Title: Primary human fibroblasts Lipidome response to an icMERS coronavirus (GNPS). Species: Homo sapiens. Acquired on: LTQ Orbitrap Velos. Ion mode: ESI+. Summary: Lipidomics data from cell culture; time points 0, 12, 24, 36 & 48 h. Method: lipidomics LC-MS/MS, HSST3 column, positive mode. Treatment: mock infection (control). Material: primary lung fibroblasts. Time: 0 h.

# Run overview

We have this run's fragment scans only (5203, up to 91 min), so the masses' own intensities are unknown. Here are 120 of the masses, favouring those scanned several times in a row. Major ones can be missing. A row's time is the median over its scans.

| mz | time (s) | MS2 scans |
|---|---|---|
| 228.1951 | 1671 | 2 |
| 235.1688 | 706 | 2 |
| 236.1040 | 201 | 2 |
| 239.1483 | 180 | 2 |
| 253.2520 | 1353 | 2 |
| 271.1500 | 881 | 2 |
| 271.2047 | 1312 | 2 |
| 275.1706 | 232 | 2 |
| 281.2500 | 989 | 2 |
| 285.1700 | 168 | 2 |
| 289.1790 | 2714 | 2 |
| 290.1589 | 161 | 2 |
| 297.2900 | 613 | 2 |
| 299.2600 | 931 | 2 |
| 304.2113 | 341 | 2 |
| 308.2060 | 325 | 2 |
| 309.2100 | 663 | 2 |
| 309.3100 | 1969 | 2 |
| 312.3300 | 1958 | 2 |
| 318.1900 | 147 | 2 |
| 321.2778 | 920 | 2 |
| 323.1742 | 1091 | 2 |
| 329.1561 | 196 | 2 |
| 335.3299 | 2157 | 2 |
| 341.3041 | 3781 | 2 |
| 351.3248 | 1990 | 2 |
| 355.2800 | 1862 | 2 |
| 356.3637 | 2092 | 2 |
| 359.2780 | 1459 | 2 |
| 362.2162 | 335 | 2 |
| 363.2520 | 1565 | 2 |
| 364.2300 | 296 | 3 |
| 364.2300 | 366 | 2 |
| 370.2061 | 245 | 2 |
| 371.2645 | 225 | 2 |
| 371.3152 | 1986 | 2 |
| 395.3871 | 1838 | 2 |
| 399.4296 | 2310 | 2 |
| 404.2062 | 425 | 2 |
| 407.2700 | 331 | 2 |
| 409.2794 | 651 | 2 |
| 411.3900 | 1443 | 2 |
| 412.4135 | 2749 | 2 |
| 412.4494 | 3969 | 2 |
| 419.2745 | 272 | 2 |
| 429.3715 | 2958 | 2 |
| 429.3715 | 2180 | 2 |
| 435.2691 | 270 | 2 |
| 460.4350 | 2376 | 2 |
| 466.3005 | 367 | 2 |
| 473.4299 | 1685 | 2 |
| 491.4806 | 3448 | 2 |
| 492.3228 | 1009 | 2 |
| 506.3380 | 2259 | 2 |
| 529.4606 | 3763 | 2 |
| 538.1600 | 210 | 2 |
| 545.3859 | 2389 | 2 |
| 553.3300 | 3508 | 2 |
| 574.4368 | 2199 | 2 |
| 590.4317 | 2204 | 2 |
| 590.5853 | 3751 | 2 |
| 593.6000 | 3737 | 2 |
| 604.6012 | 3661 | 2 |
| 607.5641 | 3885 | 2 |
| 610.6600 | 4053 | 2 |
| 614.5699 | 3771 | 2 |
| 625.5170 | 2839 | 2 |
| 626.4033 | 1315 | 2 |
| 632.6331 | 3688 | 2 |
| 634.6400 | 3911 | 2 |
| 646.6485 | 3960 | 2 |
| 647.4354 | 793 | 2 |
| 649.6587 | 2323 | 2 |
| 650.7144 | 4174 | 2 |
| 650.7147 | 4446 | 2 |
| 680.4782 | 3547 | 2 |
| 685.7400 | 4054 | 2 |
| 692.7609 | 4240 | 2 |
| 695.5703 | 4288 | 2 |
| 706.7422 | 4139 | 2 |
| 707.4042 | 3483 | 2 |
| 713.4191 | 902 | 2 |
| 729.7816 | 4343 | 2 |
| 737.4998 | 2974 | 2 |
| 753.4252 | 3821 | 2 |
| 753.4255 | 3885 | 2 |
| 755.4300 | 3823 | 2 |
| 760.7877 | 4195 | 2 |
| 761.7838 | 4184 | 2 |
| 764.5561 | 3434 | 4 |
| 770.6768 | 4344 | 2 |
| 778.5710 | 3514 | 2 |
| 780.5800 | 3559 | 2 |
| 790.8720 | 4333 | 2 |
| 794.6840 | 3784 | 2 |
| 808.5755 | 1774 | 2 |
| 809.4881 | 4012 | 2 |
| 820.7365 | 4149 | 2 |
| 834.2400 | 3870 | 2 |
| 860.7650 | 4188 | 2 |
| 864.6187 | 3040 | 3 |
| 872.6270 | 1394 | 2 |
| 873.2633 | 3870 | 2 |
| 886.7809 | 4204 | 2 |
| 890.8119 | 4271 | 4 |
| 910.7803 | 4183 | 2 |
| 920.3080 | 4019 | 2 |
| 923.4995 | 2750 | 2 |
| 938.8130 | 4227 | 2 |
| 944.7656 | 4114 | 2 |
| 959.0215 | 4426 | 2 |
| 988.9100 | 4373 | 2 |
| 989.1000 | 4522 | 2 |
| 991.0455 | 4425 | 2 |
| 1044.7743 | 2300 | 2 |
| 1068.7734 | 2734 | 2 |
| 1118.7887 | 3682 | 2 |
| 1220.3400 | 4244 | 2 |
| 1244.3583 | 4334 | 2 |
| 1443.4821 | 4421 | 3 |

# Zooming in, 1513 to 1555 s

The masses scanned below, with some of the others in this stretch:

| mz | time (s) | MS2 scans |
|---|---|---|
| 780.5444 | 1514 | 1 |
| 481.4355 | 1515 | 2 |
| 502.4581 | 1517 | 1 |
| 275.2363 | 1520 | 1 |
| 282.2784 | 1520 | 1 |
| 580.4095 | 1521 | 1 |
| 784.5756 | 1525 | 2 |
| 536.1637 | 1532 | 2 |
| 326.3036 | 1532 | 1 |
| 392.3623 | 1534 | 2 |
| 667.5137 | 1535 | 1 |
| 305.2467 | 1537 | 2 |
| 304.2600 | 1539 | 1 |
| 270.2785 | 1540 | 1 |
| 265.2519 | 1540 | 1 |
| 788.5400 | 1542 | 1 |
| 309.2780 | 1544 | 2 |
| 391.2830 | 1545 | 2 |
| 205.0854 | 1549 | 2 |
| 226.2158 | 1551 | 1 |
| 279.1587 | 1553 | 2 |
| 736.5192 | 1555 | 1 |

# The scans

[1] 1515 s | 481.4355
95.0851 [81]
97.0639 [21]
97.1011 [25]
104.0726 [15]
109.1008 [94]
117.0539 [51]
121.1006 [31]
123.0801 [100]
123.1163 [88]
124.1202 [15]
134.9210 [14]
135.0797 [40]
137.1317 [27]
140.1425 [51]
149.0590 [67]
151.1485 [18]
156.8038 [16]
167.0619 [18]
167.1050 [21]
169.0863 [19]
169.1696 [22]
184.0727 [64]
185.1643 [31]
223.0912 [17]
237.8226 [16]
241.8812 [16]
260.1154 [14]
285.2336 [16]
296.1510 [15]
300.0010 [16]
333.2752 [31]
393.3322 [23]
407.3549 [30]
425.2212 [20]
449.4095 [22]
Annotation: C29H57N2O3+ fits the precursor's mass; [M+H]+ of C29H56N2O3. Structure not assigned.
Peak assignments: 95.0851 C7H11+ | 97.0639 C6H9O+ | 97.1011 C7H13+ | 109.1008 C8H13+ | 117.0539 C5H9O3+ | 121.1006 C9H13+ | 123.0801 C8H11O+ | 123.1163 C9H15+ | 135.0797 C9H11O+ | 137.1317 C10H17+ | 140.1425 C9H18N+ | 149.0590 C9H9O2+ | 151.1485 C11H19+ | 169.0863 C9H13O3+ | 169.1696 C10H21N2+ | 185.1643 C10H21N2O+ | 449.4095 C28H53N2O2+ (CH4O lost)

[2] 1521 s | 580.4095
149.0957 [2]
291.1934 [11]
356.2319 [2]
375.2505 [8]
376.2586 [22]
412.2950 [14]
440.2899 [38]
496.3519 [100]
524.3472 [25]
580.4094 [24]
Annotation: Tentative composition C35H54N3O4+.
Peak assignments: 376.2586 C21H34N3O3+ | 412.2950 C25H38N3O2+ (C10H16O2 lost) | 440.2899 C26H38N3O3+ (C9H16O lost) | 496.3519 C30H46N3O3+ (C5H8O lost) | 524.3472 C31H46N3O4+ (C4H8 lost) | 580.4094 C35H54N3O4+ precursor

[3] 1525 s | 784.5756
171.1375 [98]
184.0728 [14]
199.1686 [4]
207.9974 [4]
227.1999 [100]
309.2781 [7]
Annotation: Likely CCCCCCCCCCCC(=O)OCCOCCOCCOCCOCCOCCOCCOCCOCCOCCOC(=O)CCCCCCC or a close isomer (C40H78O13, [M+NH4]+).
Peak assignments: 171.1375 C10H19O2+ | 199.1686 C12H23O2+ | 227.1999 C14H27O2+ | 309.2781 C20H37O2+

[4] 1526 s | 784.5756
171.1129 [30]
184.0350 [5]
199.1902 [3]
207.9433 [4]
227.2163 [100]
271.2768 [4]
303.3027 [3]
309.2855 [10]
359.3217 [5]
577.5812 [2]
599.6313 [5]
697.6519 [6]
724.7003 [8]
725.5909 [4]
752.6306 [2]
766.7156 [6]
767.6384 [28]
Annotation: Composition C40H82NO13+; not identified further. This scan alone may not settle the call. Some main peaks are unassigned, so the spectrum may be mixed.

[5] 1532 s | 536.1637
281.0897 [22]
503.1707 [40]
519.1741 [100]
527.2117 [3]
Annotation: Likely siloxane background ion. This scan alone may not settle the call.

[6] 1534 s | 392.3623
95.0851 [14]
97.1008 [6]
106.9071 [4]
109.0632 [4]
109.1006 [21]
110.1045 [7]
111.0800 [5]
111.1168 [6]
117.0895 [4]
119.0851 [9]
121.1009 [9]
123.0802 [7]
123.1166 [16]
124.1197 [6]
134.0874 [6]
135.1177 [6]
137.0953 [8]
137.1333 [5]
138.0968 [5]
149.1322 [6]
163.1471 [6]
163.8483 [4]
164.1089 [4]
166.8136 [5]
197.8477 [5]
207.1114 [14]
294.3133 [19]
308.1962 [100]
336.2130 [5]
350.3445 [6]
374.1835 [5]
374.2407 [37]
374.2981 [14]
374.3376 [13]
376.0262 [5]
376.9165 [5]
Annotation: By mass alone: 163.1471 C12H19+, 149.1322 C11H17+, 123.1166 C9H15+, 123.0802 C8H11O+, 121.1009 C9H13+, 119.0851 C9H11+, 111.1168 C8H15+, 109.1006 C8H13+, 97.1008 C7H13+, 95.0851 C7H11+.

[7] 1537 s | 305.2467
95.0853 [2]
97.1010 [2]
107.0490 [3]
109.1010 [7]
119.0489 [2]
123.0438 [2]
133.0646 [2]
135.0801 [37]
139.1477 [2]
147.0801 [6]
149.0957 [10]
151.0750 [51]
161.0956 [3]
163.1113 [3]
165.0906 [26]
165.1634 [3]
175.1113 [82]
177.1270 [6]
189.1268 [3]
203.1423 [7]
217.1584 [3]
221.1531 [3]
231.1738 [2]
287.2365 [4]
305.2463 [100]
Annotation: Composition C20H33O2+; not identified further.
Peak assignments: 107.0490 C7H7O+ (C13H26O lost) | 109.1010 C8H13+ (C12H20O2 lost) | 135.0801 C9H11O+ (C11H22O lost) | 147.0801 C10H11O+ (C10H22O lost) | 149.0957 C10H13O+ (C10H20O lost) | 151.0750 C9H11O2+ (C11H22 lost) | 165.0906 C10H13O2+ (C10H20 lost) | 175.1113 C12H15O+ (C8H18O lost) | 177.1270 C12H17O+ (C8H16O lost) | 189.1268 C13H17O+ (C7H16O lost) | 203.1423 C14H19O+ (C6H14O lost) | 287.2365 C20H31O+ (H2O lost) | 305.2463 C20H33O2+ precursor

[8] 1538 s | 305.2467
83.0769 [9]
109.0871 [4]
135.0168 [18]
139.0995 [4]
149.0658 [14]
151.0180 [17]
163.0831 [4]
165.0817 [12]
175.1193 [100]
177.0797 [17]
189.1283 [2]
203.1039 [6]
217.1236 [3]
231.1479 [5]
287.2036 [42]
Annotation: Composition C20H33O2+; not identified further. This scan alone may not settle the call. Some main peaks are unassigned, so the spectrum may be mixed.

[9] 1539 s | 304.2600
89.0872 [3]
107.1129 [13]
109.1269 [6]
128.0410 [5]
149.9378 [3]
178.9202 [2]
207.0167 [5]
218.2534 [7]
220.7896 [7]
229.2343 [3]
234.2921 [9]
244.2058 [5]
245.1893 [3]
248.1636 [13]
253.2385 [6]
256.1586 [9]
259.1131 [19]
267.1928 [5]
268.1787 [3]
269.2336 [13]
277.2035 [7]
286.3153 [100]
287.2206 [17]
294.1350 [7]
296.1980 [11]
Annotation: Composition C18H35NNaO+; not identified further. This ion alone may not settle the call. Some main peaks are unassigned, so the spectrum may be mixed.

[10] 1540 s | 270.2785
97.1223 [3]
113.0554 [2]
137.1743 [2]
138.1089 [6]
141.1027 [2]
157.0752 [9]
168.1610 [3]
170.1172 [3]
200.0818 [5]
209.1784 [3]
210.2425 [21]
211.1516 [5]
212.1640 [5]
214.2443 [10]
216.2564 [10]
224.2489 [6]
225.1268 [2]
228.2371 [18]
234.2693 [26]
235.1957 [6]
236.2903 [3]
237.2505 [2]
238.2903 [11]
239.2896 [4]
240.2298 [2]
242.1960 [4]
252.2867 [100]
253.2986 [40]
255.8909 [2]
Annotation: Tentative composition C17H36NO+. This scan alone may not settle the call. Some main peaks are unassigned, so the spectrum may be mixed.

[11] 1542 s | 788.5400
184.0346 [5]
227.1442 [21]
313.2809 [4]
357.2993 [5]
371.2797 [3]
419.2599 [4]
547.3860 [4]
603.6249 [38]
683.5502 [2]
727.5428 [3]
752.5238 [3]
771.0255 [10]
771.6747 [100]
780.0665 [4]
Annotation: Tentative composition C42H79NO10P+. This scan alone may not settle the call. Some main peaks are unassigned, so the spectrum may be mixed.

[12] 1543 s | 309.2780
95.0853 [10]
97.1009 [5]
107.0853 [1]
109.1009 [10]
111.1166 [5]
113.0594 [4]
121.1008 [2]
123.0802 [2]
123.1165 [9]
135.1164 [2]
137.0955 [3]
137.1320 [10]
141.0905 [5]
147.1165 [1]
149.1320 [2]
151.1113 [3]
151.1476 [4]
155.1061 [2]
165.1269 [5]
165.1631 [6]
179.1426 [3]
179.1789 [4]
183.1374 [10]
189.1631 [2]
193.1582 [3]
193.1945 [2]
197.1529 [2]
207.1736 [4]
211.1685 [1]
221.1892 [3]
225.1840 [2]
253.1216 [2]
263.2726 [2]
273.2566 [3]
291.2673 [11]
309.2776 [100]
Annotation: Composition C20H37O2+; not identified further.
Peak assignments: 95.0853 C7H11+ | 97.1009 C7H13+ | 107.0853 C8H11+ | 109.1009 C8H13+ | 111.1166 C8H15+ (C12H22O2 lost) | 113.0594 C6H9O2+ (C14H28 lost) | 121.1008 C9H13+ (C11H24O2 lost) | 123.0802 C8H11O+ (C12H26O lost) | 123.1165 C9H15+ (C11H22O2 lost) | 135.1164 C10H15+ (C10H22O2 lost) | 137.0955 C9H13O+ (C11H24O lost) | 137.1320 C10H17+ (C10H20O2 lost) | 141.0905 C8H13O2+ (C12H24 lost) | 147.1165 C11H15+ | 149.1320 C11H17+ (C9H20O2 lost) | 151.1113 C10H15O+ (C10H22O lost) | 151.1476 C11H19+ (C9H18O2 lost) | 155.1061 C9H15O2+ (C11H22 lost) | 165.1269 C11H17O+ (C9H20O lost) | 165.1631 C12H21+ (C8H16O2 lost) | 179.1426 C12H19O+ (C8H18O lost) | 179.1789 C13H23+ (C7H14O2 lost) | 183.1374 C11H19O2+ (C9H18 lost) | 193.1582 C13H21O+ (C7H16O lost) | 193.1945 C14H25+ (C6H12O2 lost) | 197.1529 C12H21O2+ (C8H16 lost) | 207.1736 C14H23O+ (C6H14O lost) | 211.1685 C13H23O2+ (C7H14 lost) | 221.1892 C15H25O+ (C5H12O lost) | 225.1840 C14H25O2+ (C6H12 lost) | 263.2726 C19H35+ (CH2O2 lost) | 273.2566 C20H33+ (2 H2O lost) | 291.2673 C20H35O+ (H2O lost) | 309.2776 C20H37O2+ precursor

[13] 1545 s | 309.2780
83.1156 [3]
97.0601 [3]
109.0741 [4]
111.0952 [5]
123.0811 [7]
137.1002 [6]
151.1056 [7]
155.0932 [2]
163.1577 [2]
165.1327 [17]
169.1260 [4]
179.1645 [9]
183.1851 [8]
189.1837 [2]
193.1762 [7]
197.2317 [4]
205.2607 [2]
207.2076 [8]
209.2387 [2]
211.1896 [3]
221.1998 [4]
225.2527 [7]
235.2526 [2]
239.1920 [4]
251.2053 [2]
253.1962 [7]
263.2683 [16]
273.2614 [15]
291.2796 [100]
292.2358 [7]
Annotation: Tentative composition C20H37O2+. Some main peaks are unassigned, so the spectrum may be mixed.

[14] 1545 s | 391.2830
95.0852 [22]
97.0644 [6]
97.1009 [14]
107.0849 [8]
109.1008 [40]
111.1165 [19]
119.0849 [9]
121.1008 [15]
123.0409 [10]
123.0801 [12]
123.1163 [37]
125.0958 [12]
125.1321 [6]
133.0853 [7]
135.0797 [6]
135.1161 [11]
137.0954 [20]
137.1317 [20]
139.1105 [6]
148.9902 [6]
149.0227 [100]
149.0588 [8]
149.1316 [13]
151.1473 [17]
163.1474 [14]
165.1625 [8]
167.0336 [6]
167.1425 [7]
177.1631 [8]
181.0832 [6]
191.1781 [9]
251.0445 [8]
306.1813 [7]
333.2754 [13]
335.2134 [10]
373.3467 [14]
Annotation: Ion C24H39O4+, likely [M+H]+ of C24H38O4; structure open.
Peak assignments: 95.0852 C7H11+ | 97.0644 C6H9O+ | 97.1009 C7H13+ | 107.0849 C8H11+ | 109.1008 C8H13+ | 111.1165 C8H15+ | 119.0849 C9H11+ | 121.1008 C9H13+ | 123.0801 C8H11O+ | 123.1163 C9H15+ | 125.0958 C8H13O+ | 125.1321 C9H17+ | 135.0797 C9H11O+ | 135.1161 C10H15+ | 137.0954 C9H13O+ | 137.1317 C10H17+ | 139.1105 C9H15O+ | 149.0227 C8H5O3+ | 149.0588 C9H9O2+ | 149.1316 C11H17+ | 151.1473 C11H19+ | 163.1474 C12H19+ | 165.1625 C12H21+ | 167.0336 C8H7O4+ | 167.1425 C11H19O+ | 177.1631 C13H21+ | 191.1781 C14H23+

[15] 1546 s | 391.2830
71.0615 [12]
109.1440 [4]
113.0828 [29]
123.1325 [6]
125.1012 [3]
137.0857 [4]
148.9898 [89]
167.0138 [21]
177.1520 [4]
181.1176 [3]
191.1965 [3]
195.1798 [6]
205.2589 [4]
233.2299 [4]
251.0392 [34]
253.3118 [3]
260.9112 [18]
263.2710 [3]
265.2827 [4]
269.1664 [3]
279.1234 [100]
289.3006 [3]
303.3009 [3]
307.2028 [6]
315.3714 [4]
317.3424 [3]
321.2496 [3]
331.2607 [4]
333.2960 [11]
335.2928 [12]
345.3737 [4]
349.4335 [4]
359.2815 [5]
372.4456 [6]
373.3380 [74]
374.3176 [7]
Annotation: Tentative composition C24H39O4+. This scan alone may not settle the call. Some main peaks are unassigned, so the spectrum may be mixed.

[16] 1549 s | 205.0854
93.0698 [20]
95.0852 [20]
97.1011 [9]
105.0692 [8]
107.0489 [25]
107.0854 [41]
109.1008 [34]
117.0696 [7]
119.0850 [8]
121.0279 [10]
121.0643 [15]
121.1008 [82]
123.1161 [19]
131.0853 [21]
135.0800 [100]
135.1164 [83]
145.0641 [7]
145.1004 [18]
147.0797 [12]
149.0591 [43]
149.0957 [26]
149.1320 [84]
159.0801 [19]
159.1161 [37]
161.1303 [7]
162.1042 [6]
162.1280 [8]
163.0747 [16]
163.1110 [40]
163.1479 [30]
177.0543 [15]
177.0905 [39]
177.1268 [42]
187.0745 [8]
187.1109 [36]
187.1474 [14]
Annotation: Composition C12H13O3+; not identified further.
Peak assignments: 93.0698 C7H9+ (C5H4O3 lost) | 105.0692 C8H9+ (C4H4O3 lost) | 107.0489 C7H7O+ (C5H6O2 lost) | 107.0854 C8H11+ (C4H2O3 lost) | 117.0696 C9H9+ (C3H4O3 lost) | 119.0850 C9H11+ (C3H2O3 lost) | 121.0279 C7H5O2+ (C5H8O lost) | 121.0643 C8H9O+ (C4H4O2 lost) | 121.1008 C9H13+ (C3O3 lost) | 131.0853 C10H11+ (C2H2O3 lost) | 135.0800 C9H11O+ (C3H2O2 lost) | 145.0641 C10H9O+ (C2H4O2 lost) | 147.0797 C10H11O+ (C2H2O2 lost) | 149.0591 C9H9O2+ (C3H4O lost) | 149.0957 C10H13O+ (C2O2 lost) | 159.0801 C11H11O+ (CH2O2 lost) | 163.0747 C10H11O2+ (C2H2O lost) | 177.0543 C10H9O3+ (C2H4 lost) | 177.0905 C11H13O2+ (CO lost) | 187.0745 C12H11O2+ (H2O lost)

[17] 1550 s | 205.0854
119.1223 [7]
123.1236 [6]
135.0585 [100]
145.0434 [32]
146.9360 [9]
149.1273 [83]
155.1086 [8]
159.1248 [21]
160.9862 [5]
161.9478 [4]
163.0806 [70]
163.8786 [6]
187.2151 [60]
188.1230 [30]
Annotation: Composition C12H13O3+; not identified further. This scan alone may not settle the call. Some main peaks are unassigned, so the spectrum may be mixed.

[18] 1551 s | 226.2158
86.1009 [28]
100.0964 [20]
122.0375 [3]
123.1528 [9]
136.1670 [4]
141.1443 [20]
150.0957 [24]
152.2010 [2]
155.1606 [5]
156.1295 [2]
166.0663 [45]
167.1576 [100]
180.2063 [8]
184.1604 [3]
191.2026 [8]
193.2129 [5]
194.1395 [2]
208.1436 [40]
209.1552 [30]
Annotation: Tentative composition C14H28NO+. This scan alone may not settle the call. Some main peaks are unassigned, so the spectrum may be mixed.

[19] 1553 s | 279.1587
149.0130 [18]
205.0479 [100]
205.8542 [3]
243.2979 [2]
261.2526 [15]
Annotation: Composition C16H23O4+; not identified further. This scan alone may not settle the call. Some main peaks are unassigned, so the spectrum may be mixed.

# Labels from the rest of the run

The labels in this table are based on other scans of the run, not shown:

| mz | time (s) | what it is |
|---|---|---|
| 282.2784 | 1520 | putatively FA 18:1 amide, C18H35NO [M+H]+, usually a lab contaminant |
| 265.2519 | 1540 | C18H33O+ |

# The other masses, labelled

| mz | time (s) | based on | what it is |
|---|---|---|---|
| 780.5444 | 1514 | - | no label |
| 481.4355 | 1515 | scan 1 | probably C29H56N2O3 [M+H]+ |
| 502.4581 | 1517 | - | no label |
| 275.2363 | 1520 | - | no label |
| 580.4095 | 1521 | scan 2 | tentatively C35H54N3O4+ |
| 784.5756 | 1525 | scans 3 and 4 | likely CCCCCCCCCCCC(=O)OCCOCCOCCOCCOCCOCCOCCOCCOCCOCCOC(=O)CCCCCCC or an isomer, C40H78O13 [M+NH4]+, usually a lab contaminant |
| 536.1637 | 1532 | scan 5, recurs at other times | probably a siloxane background ion (perhaps background, or a peak's tail) |
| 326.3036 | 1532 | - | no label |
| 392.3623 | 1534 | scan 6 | no label |
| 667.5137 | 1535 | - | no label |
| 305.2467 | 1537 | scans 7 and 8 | C20H33O2+ |
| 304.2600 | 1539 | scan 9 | probably C18H35NNaO+ (the spectrum may be mixed) |
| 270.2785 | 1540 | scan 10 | tentatively C17H36NO+ (the spectrum may be mixed) |
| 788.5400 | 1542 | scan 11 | tentatively C42H79NO10P+ (the spectrum may be mixed) |
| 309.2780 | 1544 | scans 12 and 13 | C20H37O2+ |
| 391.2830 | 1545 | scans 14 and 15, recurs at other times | probably C24H38O4 [M+H]+ (perhaps background, or a peak's tail) |
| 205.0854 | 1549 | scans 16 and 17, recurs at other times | C12H13O3+ (perhaps background, or a peak's tail) |
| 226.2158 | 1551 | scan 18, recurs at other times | tentatively C14H28NO+ (the spectrum may be mixed) (perhaps background, or a peak's tail) |
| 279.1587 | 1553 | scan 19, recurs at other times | probably C16H23O4+ (the spectrum may be mixed) (perhaps background, or a peak's tail) |
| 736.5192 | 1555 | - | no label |